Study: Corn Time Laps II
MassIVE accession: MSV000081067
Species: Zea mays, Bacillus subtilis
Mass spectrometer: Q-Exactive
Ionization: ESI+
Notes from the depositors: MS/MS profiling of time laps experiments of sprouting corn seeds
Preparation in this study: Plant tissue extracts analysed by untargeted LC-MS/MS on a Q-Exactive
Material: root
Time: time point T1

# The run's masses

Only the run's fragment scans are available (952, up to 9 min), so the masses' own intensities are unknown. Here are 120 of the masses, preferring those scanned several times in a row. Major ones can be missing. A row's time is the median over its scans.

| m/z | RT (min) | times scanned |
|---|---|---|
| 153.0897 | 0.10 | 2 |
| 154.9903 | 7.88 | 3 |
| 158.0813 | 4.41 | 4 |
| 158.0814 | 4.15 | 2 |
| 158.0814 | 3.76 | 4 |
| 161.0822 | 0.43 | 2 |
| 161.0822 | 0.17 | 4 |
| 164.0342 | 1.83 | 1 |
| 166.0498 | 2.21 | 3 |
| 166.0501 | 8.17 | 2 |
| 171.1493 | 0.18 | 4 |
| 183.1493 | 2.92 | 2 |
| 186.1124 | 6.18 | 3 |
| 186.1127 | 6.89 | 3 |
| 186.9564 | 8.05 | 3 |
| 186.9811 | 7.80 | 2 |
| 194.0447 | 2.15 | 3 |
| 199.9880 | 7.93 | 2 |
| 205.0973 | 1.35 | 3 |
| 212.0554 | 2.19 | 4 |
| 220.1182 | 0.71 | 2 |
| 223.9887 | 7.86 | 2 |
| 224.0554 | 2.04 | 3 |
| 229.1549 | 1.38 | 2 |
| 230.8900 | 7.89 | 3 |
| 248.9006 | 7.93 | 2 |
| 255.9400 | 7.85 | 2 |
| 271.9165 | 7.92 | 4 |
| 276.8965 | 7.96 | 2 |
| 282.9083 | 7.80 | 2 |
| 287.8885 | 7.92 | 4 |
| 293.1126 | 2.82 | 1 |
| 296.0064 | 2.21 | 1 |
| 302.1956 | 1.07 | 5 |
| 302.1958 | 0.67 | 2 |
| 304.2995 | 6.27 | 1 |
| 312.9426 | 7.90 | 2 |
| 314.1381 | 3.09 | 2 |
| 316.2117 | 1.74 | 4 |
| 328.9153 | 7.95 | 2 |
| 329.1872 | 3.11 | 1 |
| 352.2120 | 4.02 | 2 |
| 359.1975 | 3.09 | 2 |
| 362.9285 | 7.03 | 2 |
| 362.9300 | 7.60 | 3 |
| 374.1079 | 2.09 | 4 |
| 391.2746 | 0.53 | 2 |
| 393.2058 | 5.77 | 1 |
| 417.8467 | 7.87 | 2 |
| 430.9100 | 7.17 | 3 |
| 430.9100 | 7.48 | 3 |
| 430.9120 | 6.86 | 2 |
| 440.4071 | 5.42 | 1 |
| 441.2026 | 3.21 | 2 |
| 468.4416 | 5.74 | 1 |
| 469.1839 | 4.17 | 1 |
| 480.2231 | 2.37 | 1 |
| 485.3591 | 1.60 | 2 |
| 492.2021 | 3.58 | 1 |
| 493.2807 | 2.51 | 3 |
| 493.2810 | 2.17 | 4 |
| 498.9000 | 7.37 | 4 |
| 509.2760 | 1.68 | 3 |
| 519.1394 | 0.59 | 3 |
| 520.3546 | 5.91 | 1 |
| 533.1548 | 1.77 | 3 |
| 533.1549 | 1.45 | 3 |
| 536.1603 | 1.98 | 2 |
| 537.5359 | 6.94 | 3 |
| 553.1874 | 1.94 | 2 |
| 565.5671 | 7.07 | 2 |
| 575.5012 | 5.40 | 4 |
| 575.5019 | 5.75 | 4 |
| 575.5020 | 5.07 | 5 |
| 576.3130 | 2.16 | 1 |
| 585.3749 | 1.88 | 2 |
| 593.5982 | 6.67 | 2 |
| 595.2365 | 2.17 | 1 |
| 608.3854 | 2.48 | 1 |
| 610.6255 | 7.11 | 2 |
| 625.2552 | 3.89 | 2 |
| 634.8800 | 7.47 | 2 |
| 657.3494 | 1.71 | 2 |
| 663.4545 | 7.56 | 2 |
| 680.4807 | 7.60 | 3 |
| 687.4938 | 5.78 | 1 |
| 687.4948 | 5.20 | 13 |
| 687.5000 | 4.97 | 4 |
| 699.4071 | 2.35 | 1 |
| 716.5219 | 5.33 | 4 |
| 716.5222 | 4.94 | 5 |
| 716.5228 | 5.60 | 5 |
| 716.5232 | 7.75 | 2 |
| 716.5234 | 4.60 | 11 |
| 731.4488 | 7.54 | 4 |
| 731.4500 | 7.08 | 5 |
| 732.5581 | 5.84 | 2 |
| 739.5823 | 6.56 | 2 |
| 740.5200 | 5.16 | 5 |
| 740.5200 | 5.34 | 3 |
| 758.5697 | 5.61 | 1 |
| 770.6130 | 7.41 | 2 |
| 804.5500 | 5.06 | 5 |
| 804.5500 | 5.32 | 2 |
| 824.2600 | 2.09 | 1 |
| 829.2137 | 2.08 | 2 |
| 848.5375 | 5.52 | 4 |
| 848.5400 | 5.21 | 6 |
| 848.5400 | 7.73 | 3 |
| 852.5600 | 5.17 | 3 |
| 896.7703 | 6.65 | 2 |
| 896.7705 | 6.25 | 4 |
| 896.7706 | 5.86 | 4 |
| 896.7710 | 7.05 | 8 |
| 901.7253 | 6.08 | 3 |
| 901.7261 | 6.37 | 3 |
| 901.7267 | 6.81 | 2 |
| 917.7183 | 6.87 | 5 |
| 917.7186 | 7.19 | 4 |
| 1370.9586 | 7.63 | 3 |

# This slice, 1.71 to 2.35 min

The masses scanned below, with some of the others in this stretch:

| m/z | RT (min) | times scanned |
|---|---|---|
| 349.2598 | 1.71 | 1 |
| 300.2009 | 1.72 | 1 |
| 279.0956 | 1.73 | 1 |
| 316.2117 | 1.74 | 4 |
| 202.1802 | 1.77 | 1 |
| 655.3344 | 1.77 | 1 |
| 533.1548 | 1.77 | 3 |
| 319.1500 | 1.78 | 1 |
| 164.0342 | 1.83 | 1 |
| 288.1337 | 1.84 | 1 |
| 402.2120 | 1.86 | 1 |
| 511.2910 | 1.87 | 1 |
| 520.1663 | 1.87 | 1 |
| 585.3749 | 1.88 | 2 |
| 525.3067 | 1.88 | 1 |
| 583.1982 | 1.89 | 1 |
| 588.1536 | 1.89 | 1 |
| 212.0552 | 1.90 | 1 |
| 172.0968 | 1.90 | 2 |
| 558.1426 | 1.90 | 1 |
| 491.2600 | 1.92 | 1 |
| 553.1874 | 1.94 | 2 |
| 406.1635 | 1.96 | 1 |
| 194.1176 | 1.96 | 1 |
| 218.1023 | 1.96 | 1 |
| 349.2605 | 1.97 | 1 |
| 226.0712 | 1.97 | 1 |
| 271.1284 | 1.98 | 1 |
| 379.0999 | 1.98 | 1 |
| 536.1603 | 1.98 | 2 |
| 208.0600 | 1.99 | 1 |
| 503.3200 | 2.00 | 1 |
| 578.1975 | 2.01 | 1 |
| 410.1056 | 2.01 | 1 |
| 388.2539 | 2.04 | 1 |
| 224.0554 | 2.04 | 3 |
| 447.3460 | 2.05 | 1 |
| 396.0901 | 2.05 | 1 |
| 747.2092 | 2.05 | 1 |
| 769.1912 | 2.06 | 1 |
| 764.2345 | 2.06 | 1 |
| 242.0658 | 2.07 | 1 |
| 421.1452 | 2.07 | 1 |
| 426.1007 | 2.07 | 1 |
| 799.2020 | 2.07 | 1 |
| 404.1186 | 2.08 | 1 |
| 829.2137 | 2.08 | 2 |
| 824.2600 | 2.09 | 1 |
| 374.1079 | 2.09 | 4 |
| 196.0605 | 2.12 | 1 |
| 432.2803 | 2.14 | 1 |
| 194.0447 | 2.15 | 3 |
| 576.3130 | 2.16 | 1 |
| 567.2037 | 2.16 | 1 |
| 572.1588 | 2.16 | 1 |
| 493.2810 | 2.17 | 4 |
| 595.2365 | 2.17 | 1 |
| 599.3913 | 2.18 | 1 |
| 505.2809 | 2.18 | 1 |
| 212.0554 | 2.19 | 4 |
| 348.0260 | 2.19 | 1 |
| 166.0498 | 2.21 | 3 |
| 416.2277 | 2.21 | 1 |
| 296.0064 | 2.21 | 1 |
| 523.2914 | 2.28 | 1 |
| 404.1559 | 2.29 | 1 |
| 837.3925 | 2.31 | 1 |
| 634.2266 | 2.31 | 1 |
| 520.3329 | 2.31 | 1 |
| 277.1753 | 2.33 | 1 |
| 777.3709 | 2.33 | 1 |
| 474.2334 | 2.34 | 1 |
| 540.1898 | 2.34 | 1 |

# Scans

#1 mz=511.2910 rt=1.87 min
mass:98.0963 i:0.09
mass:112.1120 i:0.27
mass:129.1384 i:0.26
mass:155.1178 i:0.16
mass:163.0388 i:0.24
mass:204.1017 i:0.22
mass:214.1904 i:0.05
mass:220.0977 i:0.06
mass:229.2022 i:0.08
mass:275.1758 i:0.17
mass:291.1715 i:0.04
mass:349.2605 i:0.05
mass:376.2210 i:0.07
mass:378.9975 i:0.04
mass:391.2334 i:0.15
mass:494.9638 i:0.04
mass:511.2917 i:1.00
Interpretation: Ion C28H39N4O5+, likely [M+H]+ of C28H38N4O5; structure open. (p = 0.97).
Peaks: 98.0963 = C6H12N+; 112.1120 = C7H14N+; 129.1384 = C7H17N2+; 155.1178 = C8H15N2O+; 163.0388 = C9H7O3+; 204.1017 = C12H14NO2+; 220.0977 = C12H14NO3+; 229.2022 = C11H25N4O+; 275.1758 = C16H23N2O2+; 291.1715 = C16H23N2O3+; 349.2605 = C19H33N4O2+ (C9H6O3 lost); 391.2334 = C20H31N4O4+ (C8H8O lost); 511.2917 = C28H39N4O5+ (precursor)
Candidates for C28H38N4O5 [M+H]+, with the chance of each: NCCCNCCCCNCCCN(C(=O)C=Cc1ccc(O)cc1)C(=O)C=Cc1ccc(O)c(O)c1: 0.24; O=C1CC(c2ccc(O)cc2)NCCCNCCCCN(C(=O)C=Cc2ccc(O)c(O)c2)CCCN1 (in silico): 0.06; something else: 0.70

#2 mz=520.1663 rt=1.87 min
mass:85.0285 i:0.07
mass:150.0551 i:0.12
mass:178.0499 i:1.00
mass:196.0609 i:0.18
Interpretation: Composition C21H30NO14+; not identified further. (p = 1.00).
Peaks: 85.0285 = C4H5O2+; 150.0551 = C8H8NO2+; 178.0499 = C9H8NO3+; 196.0609 = C9H10NO4+

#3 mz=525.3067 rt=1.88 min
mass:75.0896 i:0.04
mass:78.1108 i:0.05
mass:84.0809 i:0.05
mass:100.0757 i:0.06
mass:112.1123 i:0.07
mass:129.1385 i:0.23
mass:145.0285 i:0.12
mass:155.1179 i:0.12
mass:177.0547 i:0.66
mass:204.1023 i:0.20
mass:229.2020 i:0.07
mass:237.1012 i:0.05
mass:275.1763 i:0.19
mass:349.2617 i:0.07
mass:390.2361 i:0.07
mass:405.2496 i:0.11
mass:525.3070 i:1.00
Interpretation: Ion C29H41N4O5+, likely [M+H]+ of C29H40N4O5; structure open. (p = 0.97).
Peaks: 84.0809 = C5H10N+; 100.0757 = C5H10NO+; 112.1123 = C7H14N+; 129.1385 = C7H17N2+; 145.0285 = C9H5O2+; 155.1179 = C8H15N2O+; 177.0547 = C10H9O3+; 204.1023 = C12H14NO2+; 229.2020 = C11H25N4O+; 237.1012 = C15H13N2O+; 275.1763 = C16H23N2O2+; 349.2617 = C21H35NO3+•; 405.2496 = C21H33N4O4+ (C8H8O lost); 525.3070 = C29H41N4O5+ (precursor)
Candidates for C29H40N4O5 [M+H]+, with the chance of each: COc1cc(C=CC(=O)N(CCCNCCCCNCCCN)C(=O)C=Cc2ccc(O)cc2)ccc1O: 0.16; COc1cc(C=CC(=O)N2CCCCNCCCNC(c3ccc(O)cc3)CC(=O)NCCC2)ccc1O (in silico): 0.09; something else: 0.75

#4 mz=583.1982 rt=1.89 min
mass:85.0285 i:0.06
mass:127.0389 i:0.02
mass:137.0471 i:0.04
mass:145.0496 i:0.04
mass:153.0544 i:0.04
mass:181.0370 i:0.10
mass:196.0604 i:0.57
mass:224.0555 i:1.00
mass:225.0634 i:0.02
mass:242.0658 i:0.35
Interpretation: Ion C22H35N2O16+, likely [M+NH4]+ of C22H31NO16; structure open. (p = 0.99).
Peaks: 85.0285 = C4H5O2+; 153.0544 = C8H9O3+; 181.0370 = C8H7NO4+•; 196.0604 = C9H10NO4+; 224.0555 = C10H10NO5+; 242.0658 = C10H12NO6+

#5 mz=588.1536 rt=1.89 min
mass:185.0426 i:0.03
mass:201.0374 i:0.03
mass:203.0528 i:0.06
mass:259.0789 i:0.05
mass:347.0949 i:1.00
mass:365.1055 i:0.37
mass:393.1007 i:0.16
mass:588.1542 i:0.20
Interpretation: Comes out with scan 4, and together they fit one molecule, C22H31NO16, as [M+NH4]+ there and [M+Na]+ here. That would make the ion C22H31NNaO16+.
Peaks: 203.0528 = C6H12NaO6+; 259.0789 = C9H16NaO7+; 347.0949 = C12H20NaO10+; 365.1055 = C12H22NaO11+; 393.1007 = C13H22NaO12+ (C9H9NO4 lost); 588.1542 = C22H31NNaO16+ (precursor)

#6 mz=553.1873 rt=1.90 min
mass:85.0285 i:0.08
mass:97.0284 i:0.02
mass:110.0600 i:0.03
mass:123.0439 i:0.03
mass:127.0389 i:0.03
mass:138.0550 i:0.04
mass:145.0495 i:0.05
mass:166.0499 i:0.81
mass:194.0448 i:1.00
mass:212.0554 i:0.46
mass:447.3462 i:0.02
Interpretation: [M+NH4]+ of C21H29NO15; a weak lead is DIBOA dihexose, COc1ccc2c(c1)OC(OC1OC(CO)C(O)C(OC3OC(CO)C(O)C(O)C3O)C1O)C(=O)N2O or something close to it. (p = 0.53). Class: Benzoxazines.
Peaks: 85.0285 = C4H5O2+; 145.0495 = C6H9O4+; 166.0499 = C8H8NO3+; 194.0448 = C9H8NO4+; 212.0554 = C9H10NO5+
Candidates for C21H29NO15 [M+NH4]+, with the chance of each: DIBOA dihexose, COc1ccc2c(c1)OC(OC1OC(CO)C(O)C(OC3OC(CO)C(O)C(O)C3O)C1O)C(=O)N2O: 0.26; COc1ccc2c(c1)OC(OC1OC(CO)C(O)C(O)C1O)C(=O)N2OC1OC(CO)C(O)C(O)C1O: 0.13; COc1ccc2c(c1)OC(OC1OC(COC3OC(CO)C(O)C(O)C3O)C(O)C(O)C1O)C(=O)N2O (in silico): 0.05; COc1ccc2c(c1)OC(OC1OC(CO)C(OC3OC(CO)C(O)C(O)C3O)C(O)C1O)C(=O)N2O (in silico): 0.03; DIMBOA + O-Hex-Hex, COc1ccc2c(c1)OC(OC1OC(CO)C(O)C(O)C1OC1OC(CO)C(O)C(O)C1O)C(=O)N2O (in silico): 0.03; something else: 0.50

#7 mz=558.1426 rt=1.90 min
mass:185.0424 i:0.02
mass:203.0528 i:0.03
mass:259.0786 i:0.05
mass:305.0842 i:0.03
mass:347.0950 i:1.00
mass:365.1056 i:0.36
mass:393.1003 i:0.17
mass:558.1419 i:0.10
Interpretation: Elutes with scan 6, and the two masses fit one molecule, C21H29NO15, as [M+NH4]+ there and [M+Na]+ here. That would make the ion C21H29NNaO15+.
Peaks: 259.0786 = C9H16NaO7+; 347.0950 = C12H20NaO10+; 365.1056 = C12H22NaO11+ (C9H7NO4 lost); 393.1003 = C13H22NaO12+ (C8H7NO3 lost); 558.1419 = C21H29NNaO15+ (precursor)
Candidates for C21H29NO15 [M+Na]+, with the chance of each: COc1ccc2c(c1)OC(OC1OC(COC3OC(CO)C(O)C(O)C3O)C(O)C(O)C1O)C(=O)N2O (in silico): 0.07; COc1ccc2c(c1)OC(OC1OC(CO)C(OC3OC(CO)C(O)C(O)C3O)C(O)C1O)C(=O)N2O (in silico): 0.05; something else: 0.88

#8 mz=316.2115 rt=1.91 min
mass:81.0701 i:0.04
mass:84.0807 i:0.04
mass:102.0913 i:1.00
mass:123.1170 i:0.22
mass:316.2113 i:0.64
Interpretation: Ion C16H30NO5+, likely [M+H]+ of C16H29NO5; structure open. (p = 0.90). Class: Fatty Acyls.
Peaks: 81.0701 = C6H9+; 102.0913 = C5H12NO+; 123.1170 = C9H15+ (C7H15NO5 lost); 316.2113 = C16H30NO5+ (precursor)
Candidates for C16H29NO5 [M+H]+, with the chance of each: COC(=O)CCC(=O)OCCN1C(C)(C)CC(O)CC1(C)C: 0.11; CC1(C)CC(OC(=O)CCCC(=O)O)CC(C)(C)N1CCO (in silico): 0.03; COC(=O)CCC(=O)OC1CC(C)(C)N(CCO)C(C)(C)C1 (in silico): 0.03; something else: 0.83

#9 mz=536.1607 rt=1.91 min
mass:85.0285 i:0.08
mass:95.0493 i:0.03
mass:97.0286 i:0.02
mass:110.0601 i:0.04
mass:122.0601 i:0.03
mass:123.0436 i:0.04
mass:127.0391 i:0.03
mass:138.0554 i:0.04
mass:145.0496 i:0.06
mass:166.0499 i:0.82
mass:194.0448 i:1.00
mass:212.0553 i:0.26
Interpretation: Elutes with scan 6, and together they fit one molecule, C21H29NO15, as [M+NH4]+ there and [M+H]+ here. The ion is then C21H30NO15+.
Peaks: 85.0285 = C4H5O2+; 110.0601 = C6H8NO+; 145.0496 = C6H9O4+; 166.0499 = C8H8NO3+; 194.0448 = C9H8NO4+; 212.0553 = C9H10NO5+

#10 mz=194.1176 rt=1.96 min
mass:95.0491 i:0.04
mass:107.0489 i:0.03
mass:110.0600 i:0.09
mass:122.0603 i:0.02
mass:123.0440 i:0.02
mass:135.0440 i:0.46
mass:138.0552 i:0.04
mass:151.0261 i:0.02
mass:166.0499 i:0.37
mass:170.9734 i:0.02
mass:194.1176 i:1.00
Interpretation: Composition C11H16NO2+; not identified further. (p = 0.97).
Peaks: 95.0491 = C6H7O+ (C5H9NO lost); 107.0489 = C7H7O+ (C4H9NO lost); 110.0600 = C6H8NO+ (C5H8O lost); 123.0440 = C7H7O2+ (C4H9N lost); 135.0440 = C8H7O2+ (C3H9N lost); 138.0552 = C7H8NO2+ (C4H8 lost); 194.1176 = C11H16NO2+ (precursor)

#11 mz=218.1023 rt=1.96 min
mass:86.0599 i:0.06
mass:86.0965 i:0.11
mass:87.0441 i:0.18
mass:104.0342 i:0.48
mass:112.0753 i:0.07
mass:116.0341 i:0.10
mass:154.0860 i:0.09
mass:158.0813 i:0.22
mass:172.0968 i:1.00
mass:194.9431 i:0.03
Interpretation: Ion C9H16NO5+, likely [M+H]+ of C9H15NO5; structure open. (p = 1.00). Class: Carboxylic acids and derivatives.
Peaks: 86.0599 = C4H8NO+ (C5H8O4 lost); 86.0965 = C5H12N+ (C4H4O5 lost); 87.0441 = C4H7O2+ (C5H9NO3 lost); 104.0342 = C3H6NO3+ (C6H10O2 lost); 112.0753 = C6H10NO+ (C3H6O4 lost); 116.0341 = C4H6NO3+ (C5H10O2 lost); 154.0860 = C8H12NO2+ (CH2O2 + H2O lost); 158.0813 = C7H12NO3+ (C2H4O2 lost); 172.0968 = C8H14NO3+ (CH2O2 lost)
Candidates for C9H15NO5 [M+H]+, with the chance of each: 2-[(2-carboxyacetyl)amino]-3-methylpentanoic acid, CCC(C)C(NC(=O)CC(=O)O)C(=O)O (in silico): 0.12; 2-[(2-carboxyacetyl)amino]-4-methylpentanoic acid, CC(C)CC(NC(=O)CC(=O)O)C(=O)O (in silico): 0.03; something else: 0.85

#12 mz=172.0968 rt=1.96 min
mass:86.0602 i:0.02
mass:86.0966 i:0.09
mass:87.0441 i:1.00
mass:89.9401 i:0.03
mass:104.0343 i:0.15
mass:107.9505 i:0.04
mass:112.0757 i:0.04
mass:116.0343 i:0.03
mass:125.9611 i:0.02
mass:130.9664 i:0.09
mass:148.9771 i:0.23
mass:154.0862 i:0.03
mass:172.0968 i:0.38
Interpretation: Composition C8H14NO3+; not identified further. May be an in-source fragment. (p = 0.99).
Peaks: 86.0966 = C5H12N+ (C3H2O3 lost); 87.0441 = C4H7O2+ (C4H7NO lost); 104.0343 = C3H6NO3+ (C5H8 lost); 112.0757 = C6H10NO+ (C2H4O2 lost); 172.0968 = C8H14NO3+ (precursor)

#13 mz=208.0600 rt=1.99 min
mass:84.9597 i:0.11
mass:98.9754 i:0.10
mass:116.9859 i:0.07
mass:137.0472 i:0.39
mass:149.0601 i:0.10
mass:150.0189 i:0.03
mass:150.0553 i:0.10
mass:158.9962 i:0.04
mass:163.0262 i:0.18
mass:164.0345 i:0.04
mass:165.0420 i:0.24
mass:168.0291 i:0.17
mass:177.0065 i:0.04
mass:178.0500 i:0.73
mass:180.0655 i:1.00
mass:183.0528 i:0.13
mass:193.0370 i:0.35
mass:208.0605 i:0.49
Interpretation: Composition C10H10NO4+; not identified further. (p = 1.00).
Peaks: 137.0472 = C7H7NO2+•; 149.0601 = C9H9O2+ (CHNO2 lost); 150.0553 = C8H8NO2+ (C2H2O2 lost); 163.0262 = C8H5NO3+•; 165.0420 = C8H7NO3+•; 168.0291 = C7H6NO4+ (C3H4 lost); 178.0500 = C9H8NO3+ (CH2O lost); 180.0655 = C9H10NO3+ (CO lost); 183.0528 = C8H9NO4+•; 193.0370 = C9H7NO4+•; 208.0605 = C10H10NO4+ (precursor)

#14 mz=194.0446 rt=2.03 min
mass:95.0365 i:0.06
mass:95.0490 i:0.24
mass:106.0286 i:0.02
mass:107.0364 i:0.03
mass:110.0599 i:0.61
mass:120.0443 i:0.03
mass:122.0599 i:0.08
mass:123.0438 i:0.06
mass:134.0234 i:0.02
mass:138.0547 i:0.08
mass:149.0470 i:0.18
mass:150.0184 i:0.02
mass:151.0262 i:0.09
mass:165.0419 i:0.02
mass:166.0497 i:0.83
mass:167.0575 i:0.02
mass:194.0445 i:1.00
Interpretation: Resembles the [M+H]+ spectrum of Coixol (COc1ccc2[nH]c(=O)oc2c1, m/z 166.0499); the precursor differs by +CO. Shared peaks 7, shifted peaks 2. That gives C9H7NO4 ([M+H]+). The link is tentative.
Peaks: 95.0490 = C6H7O+ (C3HNO3 lost); 106.0286 = C6H4NO+ (C3H4O3 lost); 110.0599 = C6H8NO+ (C3O3 lost); 122.0599 = C7H8NO+ (C2O3 lost); 123.0438 = C7H7O2+ (C2HNO2 lost); 134.0234 = C7H4NO2+ (C2H4O2 lost); 138.0547 = C7H8NO2+ (C2O2 lost); 151.0262 = C7H5NO3+•; 166.0497 = C8H8NO3+ (CO lost); 194.0445 = C9H8NO4+ (precursor)

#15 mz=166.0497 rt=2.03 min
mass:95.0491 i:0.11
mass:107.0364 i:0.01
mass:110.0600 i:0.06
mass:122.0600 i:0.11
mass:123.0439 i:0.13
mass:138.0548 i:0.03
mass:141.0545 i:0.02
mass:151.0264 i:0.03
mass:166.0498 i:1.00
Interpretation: Level 3: C8H7NO3 | [M+H]+ | Coixol or isomer | COc1ccc2[nH]c(=O)oc2c1.
Peaks: 95.0491 = C6H7O+ (C2HNO2 lost); 110.0600 = C6H8NO+ (C2O2 lost); 122.0600 = C7H8NO+ (CO2 lost); 123.0439 = C7H7O2+ (HNCO lost); 138.0548 = C7H8NO2+ (CO lost); 151.0264 = C7H5NO3+•; 166.0498 = C8H8NO3+ (precursor)

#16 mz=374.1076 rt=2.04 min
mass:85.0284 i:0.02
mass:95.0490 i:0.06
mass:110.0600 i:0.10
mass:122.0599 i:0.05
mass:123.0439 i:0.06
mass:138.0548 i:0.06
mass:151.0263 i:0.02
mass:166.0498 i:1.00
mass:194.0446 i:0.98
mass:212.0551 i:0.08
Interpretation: Level 3: C15H19NO10 | [M+H]+ | DIMBOA + O-Hex or isomer | O1C(CO)C(O)C(O)C(O)C1OC1Oc2cc(OC)ccc2N(O)C1=O.
Peaks: 85.0284 = C4H5O2+; 95.0490 = C6H7O+; 110.0600 = C6H8NO+; 122.0599 = C7H8NO+; 138.0548 = C7H8NO2+; 166.0498 = C8H8NO3+; 194.0446 = C9H8NO4+ (C6H12O6 lost); 212.0551 = C9H10NO5+ (C6H10O5 lost)

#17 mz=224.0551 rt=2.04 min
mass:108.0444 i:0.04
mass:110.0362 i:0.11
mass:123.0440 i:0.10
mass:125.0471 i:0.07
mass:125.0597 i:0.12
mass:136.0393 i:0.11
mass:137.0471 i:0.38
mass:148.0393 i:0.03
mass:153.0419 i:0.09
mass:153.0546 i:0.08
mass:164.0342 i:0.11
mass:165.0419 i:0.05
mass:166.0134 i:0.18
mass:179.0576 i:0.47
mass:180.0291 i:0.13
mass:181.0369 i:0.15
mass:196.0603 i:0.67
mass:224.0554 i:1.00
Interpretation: Composition C10H10NO5+; not identified further. (p = 1.00).
Peaks: 108.0444 = C6H6NO+ (C4H4O4 lost); 110.0362 = C6H6O2+•; 123.0440 = C7H7O2+ (C3H3NO3 lost); 125.0597 = C7H9O2+ (C3HNO3 lost); 136.0393 = C7H6NO2+ (C3H4O3 lost); 137.0471 = C7H7NO2+•; 148.0393 = C8H6NO2+ (C2H4O3 lost); 153.0419 = C7H7NO3+•; 153.0546 = C8H9O3+ (C2HNO2 lost); 164.0342 = C8H6NO3+ (C2H4O2 lost); 166.0134 = C7H4NO4+ (C3H6O lost); 179.0576 = C9H9NO3+•; 180.0291 = C8H6NO4+ (C2H4O lost); 181.0369 = C8H7NO4+•; 196.0603 = C9H10NO4+ (CO lost); 224.0554 = C10H10NO5+ (precursor)

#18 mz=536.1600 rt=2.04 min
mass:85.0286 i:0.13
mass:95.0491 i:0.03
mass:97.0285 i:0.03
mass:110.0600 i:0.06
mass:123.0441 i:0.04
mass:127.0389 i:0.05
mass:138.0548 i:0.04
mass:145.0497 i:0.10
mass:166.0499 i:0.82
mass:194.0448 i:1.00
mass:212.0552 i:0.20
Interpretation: Comes out with scan 6, and together they fit one molecule, C21H29NO15, as [M+NH4]+ there and [M+H]+ here. That would make the ion C21H30NO15+.
Peaks: 85.0286 = C4H5O2+; 110.0600 = C6H8NO+; 127.0389 = C6H7O3+; 145.0497 = C6H9O4+; 166.0499 = C8H8NO3+; 194.0448 = C9H8NO4+; 212.0552 = C9H10NO5+

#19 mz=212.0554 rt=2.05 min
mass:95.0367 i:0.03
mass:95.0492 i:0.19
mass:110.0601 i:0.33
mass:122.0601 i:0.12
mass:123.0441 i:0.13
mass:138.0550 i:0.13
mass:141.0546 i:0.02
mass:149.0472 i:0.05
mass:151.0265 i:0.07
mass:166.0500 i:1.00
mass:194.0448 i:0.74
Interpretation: Composition C9H10NO5+; not identified further. (p = 1.00). Class: Benzoxazines.
Peaks: 95.0492 = C6H7O+ (C3H3NO4 lost); 110.0601 = C6H8NO+ (C3H2O4 lost); 122.0601 = C7H8NO+ (C2H2O4 lost); 123.0441 = C7H7O2+ (C2H3NO3 lost); 138.0550 = C7H8NO2+ (C2H2O3 lost); 166.0500 = C8H8NO3+ (CH2O2 lost); 194.0448 = C9H8NO4+ (H2O lost)

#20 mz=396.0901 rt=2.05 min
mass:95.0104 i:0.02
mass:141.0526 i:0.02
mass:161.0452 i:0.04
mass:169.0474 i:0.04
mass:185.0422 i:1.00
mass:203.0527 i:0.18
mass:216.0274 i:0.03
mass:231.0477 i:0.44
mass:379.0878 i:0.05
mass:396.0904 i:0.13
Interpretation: Elutes with scan 16, and the two masses fit one molecule, C15H19NO10, as [M+H]+ there and [M+Na]+ here. Likely DIMBOA + O-Hex, COc1ccc2c(c1)OC(OC1OC(CO)C(O)C(O)C1O)C(=O)N2O or a close isomer (C15H19NO10, [M+Na]+). (p = 0.86).
Peaks: 185.0422 = C6H10NaO5+; 203.0527 = C6H12NaO6+ (C9H7NO4 lost); 231.0477 = C7H12NaO7+ (C8H7NO3 lost); 396.0904 = C15H19NNaO10+ (precursor)

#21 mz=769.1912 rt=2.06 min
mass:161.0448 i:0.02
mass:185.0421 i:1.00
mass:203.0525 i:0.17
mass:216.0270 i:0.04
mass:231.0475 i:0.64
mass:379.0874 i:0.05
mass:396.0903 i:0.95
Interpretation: Appears at about the same time as scan 20, and together they fit one molecule, C15H19NO10, as [M+Na]+ there and [2M+Na]+ here. That would make the ion C30H38N2NaO20+.
Peaks: 185.0421 = C6H10NaO5+; 203.0525 = C6H12NaO6+; 216.0270 = C9H7NNaO4+; 231.0475 = C7H12NaO7+; 396.0903 = C15H19NNaO10+

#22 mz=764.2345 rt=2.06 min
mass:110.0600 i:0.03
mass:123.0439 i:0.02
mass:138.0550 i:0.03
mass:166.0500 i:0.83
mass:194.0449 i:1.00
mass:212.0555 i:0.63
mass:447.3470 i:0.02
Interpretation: Comes out with scan 16, and the two masses fit one molecule, C15H19NO10, as [M+H]+ there and [2M+NH4]+ here. [2M+NH4]+ of C15H19NO10; a weak lead is DIMBOA + O-Hex, COc1ccc2c(c1)OC(OC1OC(CO)C(O)C(O)C1O)C(=O)N2O or something close to it. This ion alone may not settle the call. (p = 0.51).
Peaks: 166.0500 = C8H8NO3+; 194.0449 = C9H8NO4+; 212.0555 = C9H10NO5+

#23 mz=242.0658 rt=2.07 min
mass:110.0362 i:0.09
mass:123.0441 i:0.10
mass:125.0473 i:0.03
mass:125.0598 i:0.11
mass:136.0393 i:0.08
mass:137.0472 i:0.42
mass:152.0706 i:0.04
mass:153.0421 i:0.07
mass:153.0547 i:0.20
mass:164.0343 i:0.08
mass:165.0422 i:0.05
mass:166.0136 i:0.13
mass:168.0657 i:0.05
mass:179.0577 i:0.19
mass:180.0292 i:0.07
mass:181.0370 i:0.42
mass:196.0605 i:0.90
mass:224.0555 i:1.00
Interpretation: Composition C10H12NO6+; not identified further. (p = 1.00).
Peaks: 123.0441 = C7H7O2+ (C3H5NO4 lost); 125.0598 = C7H9O2+ (C3H3NO4 lost); 136.0393 = C7H6NO2+ (C3H6O4 lost); 137.0472 = C7H7NO2+•; 152.0706 = C8H10NO2+ (C2H2O4 lost); 153.0547 = C8H9O3+ (C2H3NO3 lost); 164.0343 = C8H6NO3+ (C2H6O3 lost); 166.0136 = C7H4NO4+ (C3H8O2 lost); 168.0657 = C8H10NO3+ (C2H2O3 lost); 179.0577 = C9H9NO3+•; 180.0292 = C8H6NO4+ (C2H6O2 lost); 181.0370 = C8H7NO4+•; 196.0605 = C9H10NO4+ (CH2O2 lost); 224.0555 = C10H10NO5+ (H2O lost)

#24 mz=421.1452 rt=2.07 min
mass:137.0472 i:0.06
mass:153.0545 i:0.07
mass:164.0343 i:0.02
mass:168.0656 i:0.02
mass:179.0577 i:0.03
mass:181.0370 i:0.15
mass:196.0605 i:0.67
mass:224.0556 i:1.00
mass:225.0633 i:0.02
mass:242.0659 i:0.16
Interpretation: Likely COc1ccc2c(c1OC)OC(OC1OC(CO)C(O)C(O)C1O)C(=O)N2O or a close isomer (C16H21NO11, [M+NH4]+). (p = 0.72). Class: Organooxygen compounds.
Peaks: 153.0545 = C8H9O3+; 181.0370 = C8H7NO4+•; 196.0605 = C9H10NO4+; 224.0556 = C10H10NO5+ (C6H15NO6 lost); 242.0659 = C10H12NO6+ (C6H13NO5 lost)

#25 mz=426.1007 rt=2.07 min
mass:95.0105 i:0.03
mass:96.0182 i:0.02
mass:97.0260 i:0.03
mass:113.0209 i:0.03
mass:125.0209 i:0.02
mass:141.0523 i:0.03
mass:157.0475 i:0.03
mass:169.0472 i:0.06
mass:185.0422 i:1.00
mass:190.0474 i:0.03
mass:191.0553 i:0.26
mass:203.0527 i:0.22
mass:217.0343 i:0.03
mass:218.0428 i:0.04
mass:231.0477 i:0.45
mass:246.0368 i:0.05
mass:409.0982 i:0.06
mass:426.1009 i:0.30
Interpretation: Comes out with scan 24, and the two masses fit one molecule, C16H21NO11, as [M+NH4]+ there and [M+Na]+ here. The ion is then C16H21NNaO11+.
Peaks: 169.0472 = C6H10NaO4+; 185.0422 = C6H10NaO5+; 191.0553 = C7H11O6+; 203.0527 = C6H12NaO6+; 231.0477 = C7H12NaO7+ (C9H9NO4 lost); 246.0368 = C10H9NNaO5+ (C6H12O6 lost); 426.1009 = C16H21NNaO11+ (precursor)
Candidates for C16H21NO11 [M+Na]+, with the chance of each: COc1ccc2c(c1OC)OC(OC1OC(CO)C(O)C(O)C1O)C(=O)N2O: 0.46; COc1ccc2c(c1)OC(O)(C1(O)C(O)OC(CO)C(O)C1O)C(=O)N2OC: 0.05; COc1cc2c(cc1OC)N(O)C(=O)C(OC1OC(CO)C(O)C(O)C1O)O2 (in silico): 0.04; COc1c(CO)ccc2c1OC(OC1OC(CO)C(O)C(O)C1O)C(=O)N2O: 0.04; something else: 0.41

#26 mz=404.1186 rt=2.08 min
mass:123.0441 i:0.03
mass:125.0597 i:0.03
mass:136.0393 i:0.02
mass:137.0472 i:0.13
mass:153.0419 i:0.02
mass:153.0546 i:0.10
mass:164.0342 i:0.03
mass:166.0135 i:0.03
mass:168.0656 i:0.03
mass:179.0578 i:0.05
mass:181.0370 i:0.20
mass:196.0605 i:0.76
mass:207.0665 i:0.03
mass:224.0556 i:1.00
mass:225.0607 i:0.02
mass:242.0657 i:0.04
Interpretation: Comes out with scan 24, and together they fit one molecule, C16H21NO11, as [M+NH4]+ there and [M+H]+ here. The ion is then C16H22NO11+.
Peaks: 137.0472 = C7H7NO2+•; 153.0546 = C8H9O3+; 181.0370 = C8H7NO4+•; 196.0605 = C9H10NO4+; 224.0556 = C10H10NO5+ (C6H12O6 lost); 242.0657 = C10H12NO6+ (C6H10O5 lost)

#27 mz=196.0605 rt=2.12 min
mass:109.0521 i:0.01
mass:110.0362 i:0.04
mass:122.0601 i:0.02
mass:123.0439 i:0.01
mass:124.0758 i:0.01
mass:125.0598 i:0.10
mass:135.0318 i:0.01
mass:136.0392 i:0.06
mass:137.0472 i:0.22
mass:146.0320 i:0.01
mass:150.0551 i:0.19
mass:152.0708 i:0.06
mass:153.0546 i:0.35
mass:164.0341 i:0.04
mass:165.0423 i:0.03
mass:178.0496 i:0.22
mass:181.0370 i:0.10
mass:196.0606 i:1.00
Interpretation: Composition C9H10NO4+; not identified further. (p = 1.00).
Peaks: 110.0362 = C6H6O2+•; 122.0601 = C7H8NO+ (C2H2O3 lost); 125.0598 = C7H9O2+ (C2HNO2 lost); 136.0392 = C7H6NO2+ (C2H4O2 lost); 137.0472 = C7H7NO2+•; 150.0551 = C8H8NO2+ (CH2O2 lost); 152.0708 = C8H10NO2+ (CO2 lost); 153.0546 = C8H9O3+ (HNCO lost); 164.0341 = C8H6NO3+ (CH4O lost); 178.0496 = C9H8NO3+ (H2O lost); 181.0370 = C8H7NO4+•; 196.0606 = C9H10NO4+ (precursor)

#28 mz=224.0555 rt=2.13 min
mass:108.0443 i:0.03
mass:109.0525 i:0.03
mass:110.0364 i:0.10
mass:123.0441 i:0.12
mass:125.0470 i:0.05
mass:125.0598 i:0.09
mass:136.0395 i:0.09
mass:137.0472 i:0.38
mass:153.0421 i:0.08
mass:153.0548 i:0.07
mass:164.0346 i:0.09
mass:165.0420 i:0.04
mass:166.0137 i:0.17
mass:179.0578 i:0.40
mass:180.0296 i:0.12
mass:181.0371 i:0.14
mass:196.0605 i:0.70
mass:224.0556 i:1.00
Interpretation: Composition C10H10NO5+; not identified further. (p = 1.00).
Peaks: 108.0443 = C6H6NO+ (C4H4O4 lost); 110.0364 = C6H6O2+•; 123.0441 = C7H7O2+ (C3H3NO3 lost); 125.0598 = C7H9O2+ (C3HNO3 lost); 136.0395 = C7H6NO2+ (C3H4O3 lost); 137.0472 = C7H7NO2+•; 153.0421 = C7H7NO3+•; 153.0548 = C8H9O3+ (C2HNO2 lost); 164.0346 = C8H6NO3+ (C2H4O2 lost); 166.0137 = C7H4NO4+ (C3H6O lost); 179.0578 = C9H9NO3+•; 180.0296 = C8H6NO4+ (C2H4O lost); 181.0371 = C8H7NO4+•; 196.0605 = C9H10NO4+ (CO lost); 224.0556 = C10H10NO5+ (precursor)

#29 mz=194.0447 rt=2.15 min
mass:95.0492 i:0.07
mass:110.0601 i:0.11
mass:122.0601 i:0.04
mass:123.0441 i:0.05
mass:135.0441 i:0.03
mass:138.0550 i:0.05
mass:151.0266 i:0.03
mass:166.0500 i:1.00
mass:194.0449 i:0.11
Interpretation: Composition C9H8NO4+; not identified further. (p = 1.00).
Peaks: 95.0492 = C6H7O+ (C3HNO3 lost); 110.0601 = C6H8NO+ (C3O3 lost); 122.0601 = C7H8NO+ (C2O3 lost); 123.0441 = C7H7O2+ (C2HNO2 lost); 138.0550 = C7H8NO2+ (C2O2 lost); 166.0500 = C8H8NO3+ (CO lost); 194.0449 = C9H8NO4+ (precursor)

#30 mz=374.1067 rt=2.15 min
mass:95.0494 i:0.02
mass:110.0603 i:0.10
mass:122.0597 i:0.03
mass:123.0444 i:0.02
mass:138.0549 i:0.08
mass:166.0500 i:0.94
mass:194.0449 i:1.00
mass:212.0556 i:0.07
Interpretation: Comes out with scan 20, and together they fit one molecule, C15H19NO10, as [M+Na]+ there and [M+H]+ here. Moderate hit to DIMBOA + O-Hex, N1(O)C(=O)C(OC2OC(CO)C(O)C(O)C2O)Oc2cc(OC)ccc21; C15H19NO10 as [M+H]+. The formula is firmer than the structure.
Peaks: 95.0494 = C6H7O+; 110.0603 = C6H8NO+; 122.0597 = C7H8NO+; 138.0549 = C7H8NO2+; 166.0500 = C8H8NO3+; 194.0449 = C9H8NO4+ (C6H12O6 lost); 212.0556 = C9H10NO5+ (C6H10O5 lost)

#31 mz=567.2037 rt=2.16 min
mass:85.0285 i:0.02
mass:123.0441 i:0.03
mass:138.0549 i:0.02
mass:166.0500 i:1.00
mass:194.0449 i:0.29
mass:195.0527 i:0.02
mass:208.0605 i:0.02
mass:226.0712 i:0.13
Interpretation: Ion C22H35N2O15+, likely [M+NH4]+ of C22H31NO15; structure open. (p = 0.99).
Peaks: 166.0500 = C8H8NO3+; 194.0449 = C9H8NO4+; 226.0712 = C10H12NO5+
Candidates for C22H31NO15 [M+NH4]+, with the chance of each: COc1ccc2c(c1)OC(OC1OC(CO)C(O)C(OC3OC(CO)C(O)C(O)C3O)C1O)C(=O)N2OC (in silico): 0.07; COc1ccc2c(c1)OC(OC1OC(COC3OC(CO)C(O)C(O)C3O)C(O)C(O)C1O)C(=O)N2OC (in silico): 0.05; COc1ccc2c(c1)OC(OC1OC(CO)C(OC3OC(CO)C(O)C(O)C3O)C(O)C1O)C(=O)N2OC (in silico): 0.04; something else: 0.84

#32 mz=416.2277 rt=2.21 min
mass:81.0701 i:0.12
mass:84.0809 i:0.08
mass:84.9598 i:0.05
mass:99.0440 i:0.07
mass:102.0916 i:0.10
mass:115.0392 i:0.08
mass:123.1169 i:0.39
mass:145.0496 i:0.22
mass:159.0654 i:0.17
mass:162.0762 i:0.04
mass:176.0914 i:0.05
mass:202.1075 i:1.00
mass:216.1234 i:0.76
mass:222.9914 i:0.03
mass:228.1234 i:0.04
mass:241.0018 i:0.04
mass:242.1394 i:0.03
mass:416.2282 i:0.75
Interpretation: Ion C20H34NO8+, likely [M+H]+ of C20H33NO8; structure open. (p = 0.95).
Peaks: 81.0701 = C6H9+; 84.0809 = C5H10N+; 99.0440 = C5H7O2+; 102.0916 = C5H12NO+; 115.0392 = C5H7O3+; 123.1169 = C9H15+; 145.0496 = C6H9O4+; 159.0654 = C7H11O4+; 162.0762 = C6H12NO4+; 176.0914 = C7H14NO4+; 202.1075 = C9H16NO4+; 216.1234 = C10H18NO4+; 228.1234 = C11H18NO4+ (C9H16O4 lost); 416.2282 = C20H34NO8+ (precursor)

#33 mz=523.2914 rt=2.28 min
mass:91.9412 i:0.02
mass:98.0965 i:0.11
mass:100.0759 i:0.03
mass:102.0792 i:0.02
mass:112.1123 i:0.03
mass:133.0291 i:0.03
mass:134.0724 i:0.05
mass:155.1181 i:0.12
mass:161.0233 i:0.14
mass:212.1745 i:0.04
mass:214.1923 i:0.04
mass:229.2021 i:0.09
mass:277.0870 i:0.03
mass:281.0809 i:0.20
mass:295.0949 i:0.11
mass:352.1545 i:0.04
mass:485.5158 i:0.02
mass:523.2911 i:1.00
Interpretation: Ion C29H39N4O5+, likely [M+H]+ of C29H38N4O5; structure open. (p = 0.95).
Peaks: 98.0965 = C6H12N+; 100.0759 = C5H10NO+; 112.1123 = C7H14N+; 133.0291 = C8H5O2+; 134.0724 = C9H10O+•; 155.1181 = C8H15N2O+; 161.0233 = C9H5O3+; 214.1923 = C11H24N3O+; 229.2021 = C11H25N4O+; 277.0870 = C18H13O3+; 295.0949 = C16H13N3O3+•; 352.1545 = C21H22NO4+ (C8H17N3O lost); 523.2911 = C29H39N4O5+ (precursor)
Candidates for C29H38N4O5 [M+H]+, with the chance of each: Ephedradine B, COc1cc(C2Oc3ccc4cc3C2C(=O)N2CCCCNCCCNC4CC(O)=NCCC2)ccc1O: 0.11; COc1cc2cc3c1OC(c1ccc(O)cc1)C3C(=O)N1CCCCNCCCNC2CC(=O)NCCC1: 0.06; COc1ccc(C2Oc3c(O)cc4cc3C2C(=O)N2CCCCNCCCNC4CC(=O)NCCC2)cc1 (in silico): 0.05; something else: 0.78

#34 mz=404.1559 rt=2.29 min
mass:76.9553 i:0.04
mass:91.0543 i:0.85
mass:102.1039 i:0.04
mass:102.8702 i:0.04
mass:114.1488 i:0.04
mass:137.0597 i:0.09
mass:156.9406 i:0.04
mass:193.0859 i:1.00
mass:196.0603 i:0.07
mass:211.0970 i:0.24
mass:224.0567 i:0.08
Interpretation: Ion C17H26NO10+, likely [M+NH4]+ of C17H22O10; structure open. (p = 0.98). Class: Organooxygen compounds.
Peaks: 91.0543 = C7H7+; 137.0597 = C8H9O2+; 193.0859 = C11H13O3+; 196.0603 = C9H10NO4+; 211.0970 = C11H15O4+ (C6H11NO6 lost)
Candidates for C17H22O10 [M+NH4]+, with the chance of each: O=C(Cc1ccccc1)OCC(CO)OC1OC(C(=O)O)C(O)C(O)C1O (in silico): 0.07; O=C(Cc1ccccc1)OCC(O)COC1OC(C(=O)O)C(O)C(O)C1O (in silico): 0.04; something else: 0.89

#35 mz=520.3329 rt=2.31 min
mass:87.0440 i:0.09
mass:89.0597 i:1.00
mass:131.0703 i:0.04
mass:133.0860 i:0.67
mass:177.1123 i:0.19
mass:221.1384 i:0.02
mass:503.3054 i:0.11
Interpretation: [M+NH4]+, C22H46O12, OCCOCCOCCOCCOCCOCCOCCOCCOCCOCCOCCO, undecaethylene glycol [level 2] A positional isomer or stereoisomer could give the same spectrum. Class: Organic oxygen compounds / Organooxygen compounds.
Peaks: 87.0440 = C4H7O2+; 89.0597 = C4H9O2+; 131.0703 = C6H11O3+; 133.0860 = C6H13O3+; 177.1123 = C8H17O4+; 221.1384 = C10H21O5+; 503.3054 = C22H47O12+ (NH3 lost)

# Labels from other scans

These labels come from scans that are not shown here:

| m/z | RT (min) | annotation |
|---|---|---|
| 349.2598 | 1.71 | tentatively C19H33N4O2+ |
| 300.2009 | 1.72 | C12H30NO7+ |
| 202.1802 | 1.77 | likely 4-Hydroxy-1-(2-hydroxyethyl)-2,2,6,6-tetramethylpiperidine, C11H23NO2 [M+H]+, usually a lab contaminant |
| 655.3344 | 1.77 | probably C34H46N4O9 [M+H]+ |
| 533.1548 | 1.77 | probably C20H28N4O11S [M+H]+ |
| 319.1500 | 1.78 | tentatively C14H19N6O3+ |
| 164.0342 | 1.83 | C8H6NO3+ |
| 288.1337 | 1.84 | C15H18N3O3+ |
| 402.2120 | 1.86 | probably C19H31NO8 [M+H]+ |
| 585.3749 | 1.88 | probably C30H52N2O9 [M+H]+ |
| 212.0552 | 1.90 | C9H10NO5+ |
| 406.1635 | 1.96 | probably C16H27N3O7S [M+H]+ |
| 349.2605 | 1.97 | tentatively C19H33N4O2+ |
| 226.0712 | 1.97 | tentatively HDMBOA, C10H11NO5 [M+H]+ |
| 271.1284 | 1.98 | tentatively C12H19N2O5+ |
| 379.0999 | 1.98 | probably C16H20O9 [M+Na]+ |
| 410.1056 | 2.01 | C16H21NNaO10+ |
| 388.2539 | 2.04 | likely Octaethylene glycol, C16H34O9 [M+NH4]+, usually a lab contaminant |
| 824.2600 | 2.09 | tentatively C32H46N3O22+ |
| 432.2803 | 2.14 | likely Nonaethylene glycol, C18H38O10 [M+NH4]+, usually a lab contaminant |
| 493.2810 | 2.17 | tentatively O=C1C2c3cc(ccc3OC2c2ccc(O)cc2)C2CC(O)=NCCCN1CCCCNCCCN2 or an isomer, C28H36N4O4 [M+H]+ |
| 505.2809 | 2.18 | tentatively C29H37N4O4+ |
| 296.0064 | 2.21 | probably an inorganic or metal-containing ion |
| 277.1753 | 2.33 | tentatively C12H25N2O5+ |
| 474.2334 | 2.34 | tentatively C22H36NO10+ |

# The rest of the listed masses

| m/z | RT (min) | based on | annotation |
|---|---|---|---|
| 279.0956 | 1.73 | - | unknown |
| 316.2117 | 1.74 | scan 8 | probably C16H29NO5 [M+H]+ |
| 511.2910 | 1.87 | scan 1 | probably C28H38N4O5 [M+H]+ |
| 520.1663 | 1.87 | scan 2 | C21H30NO14+ |
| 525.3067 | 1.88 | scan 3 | probably C29H40N4O5 [M+H]+ |
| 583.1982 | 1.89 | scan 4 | probably C22H31NO16 [M+NH4]+ |
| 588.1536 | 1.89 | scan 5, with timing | probably [M+Na]+ of the molecule that gives 583.1982 (C22H31NO16) |
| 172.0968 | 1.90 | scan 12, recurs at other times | C8H14NO3+ (perhaps background, or a peak's tail) |
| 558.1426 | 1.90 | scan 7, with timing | probably [M+Na]+ of the molecule that gives 553.1874 (tentatively DIBOA dihexose or an isomer) |
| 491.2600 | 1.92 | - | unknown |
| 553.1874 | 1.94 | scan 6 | tentatively DIBOA dihexose or an isomer, C21H29NO15 [M+NH4]+ |
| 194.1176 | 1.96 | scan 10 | C11H16NO2+ |
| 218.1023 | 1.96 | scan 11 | probably C9H15NO5 [M+H]+ |
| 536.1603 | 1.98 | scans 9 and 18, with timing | probably [M+H]+ of the molecule that gives 553.1874 (tentatively DIBOA dihexose or an isomer) |
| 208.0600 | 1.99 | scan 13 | C10H10NO4+ |
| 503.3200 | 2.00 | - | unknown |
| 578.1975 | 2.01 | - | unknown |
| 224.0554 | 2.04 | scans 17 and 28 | C10H10NO5+ |
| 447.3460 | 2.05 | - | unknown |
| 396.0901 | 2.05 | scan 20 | likely DIMBOA + O-Hex or an isomer, C15H19NO10 [M+Na]+ |
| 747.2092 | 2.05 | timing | probably [2M+H]+ of the molecule that gives 764.2345 (tentatively DIMBOA + O-Hex or an isomer) |
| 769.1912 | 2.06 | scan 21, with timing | probably [2M+Na]+ of the molecule that gives 396.0901 (likely DIMBOA + O-Hex or an isomer) |
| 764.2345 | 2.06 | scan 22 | tentatively DIMBOA + O-Hex or an isomer, C15H19NO10 [2M+NH4]+ |
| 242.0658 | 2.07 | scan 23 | C10H12NO6+ |
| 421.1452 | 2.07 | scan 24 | likely COc1ccc2c(c1OC)OC(OC1OC(CO)C(O)C(O)C1O)C(=O)N2O or an isomer, C16H21NO11 [M+NH4]+ |
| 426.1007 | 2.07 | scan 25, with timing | probably [M+Na]+ of the molecule that gives 421.1452 (C16H21NO11) |
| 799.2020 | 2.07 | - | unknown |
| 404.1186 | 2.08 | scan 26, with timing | probably [M+H]+ of the molecule that gives 421.1452 (C16H21NO11) |
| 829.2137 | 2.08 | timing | probably [2M+Na]+ of the molecule that gives 421.1452 (C16H21NO11) |
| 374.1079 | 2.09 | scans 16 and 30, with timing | probably [M+H]+ of the molecule that gives 396.0901 (likely DIMBOA + O-Hex or an isomer) |
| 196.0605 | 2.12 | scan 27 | C9H10NO4+ |
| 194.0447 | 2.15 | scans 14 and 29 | probably C9H7NO4 [M+H]+ |
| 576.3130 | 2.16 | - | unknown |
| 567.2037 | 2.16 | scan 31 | probably C22H31NO15 [M+NH4]+ |
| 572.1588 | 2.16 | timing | probably [M+Na]+ of the molecule that gives 567.2037 (C22H31NO15) |
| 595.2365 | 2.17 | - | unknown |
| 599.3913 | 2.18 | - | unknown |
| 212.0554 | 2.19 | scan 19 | C9H10NO5+ |
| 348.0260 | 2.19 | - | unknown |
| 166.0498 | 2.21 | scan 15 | tentatively Coixol or an isomer, C8H7NO3 [M+H]+ |
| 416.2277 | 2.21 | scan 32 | probably C20H33NO8 [M+H]+ |
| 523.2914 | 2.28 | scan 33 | probably C29H38N4O5 [M+H]+ |
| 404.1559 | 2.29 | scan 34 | probably C17H22O10 [M+NH4]+ |
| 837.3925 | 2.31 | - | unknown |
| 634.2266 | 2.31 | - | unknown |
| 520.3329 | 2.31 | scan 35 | putatively undecaethylene glycol, C22H46O12 [M+NH4]+, usually a lab contaminant |
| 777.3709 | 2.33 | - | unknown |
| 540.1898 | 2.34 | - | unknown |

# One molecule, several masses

- At 1.89 min, 2 masses probably come from one molecule, C22H31NO16: 583.1982 [M+NH4]+ and 588.1536 [M+Na]+.
- At 1.94 min, 3 masses probably come from one molecule, tentatively DIBOA dihexose or an isomer (C21H29NO15): 553.1874 [M+NH4]+, 536.1603 [M+H]+ and 558.1426 [M+Na]+.
- At 2.05 min, 3 masses probably come from one molecule, likely DIMBOA + O-Hex or an isomer (C15H19NO10): 396.0901 [M+Na]+, 374.1079 [M+H]+ and 769.1912 [2M+Na]+.
- At 2.06 min, 2 masses probably come from one molecule, tentatively DIMBOA + O-Hex or an isomer (C15H19NO10): 764.2345 [2M+NH4]+ and 747.2092 [2M+H]+.
- At 2.07 min, 4 masses probably come from one molecule, likely COc1ccc2c(c1OC)OC(OC1OC(CO)C(O)C(O)C1O)C(=O)N2O or an isomer (C16H21NO11): 421.1452 [M+NH4]+, 404.1186 [M+H]+, 426.1007 [M+Na]+ and 829.2137 [2M+Na]+.
- At 2.16 min, 2 masses probably come from one molecule, C22H31NO15: 567.2037 [M+NH4]+ and 572.1588 [M+Na]+.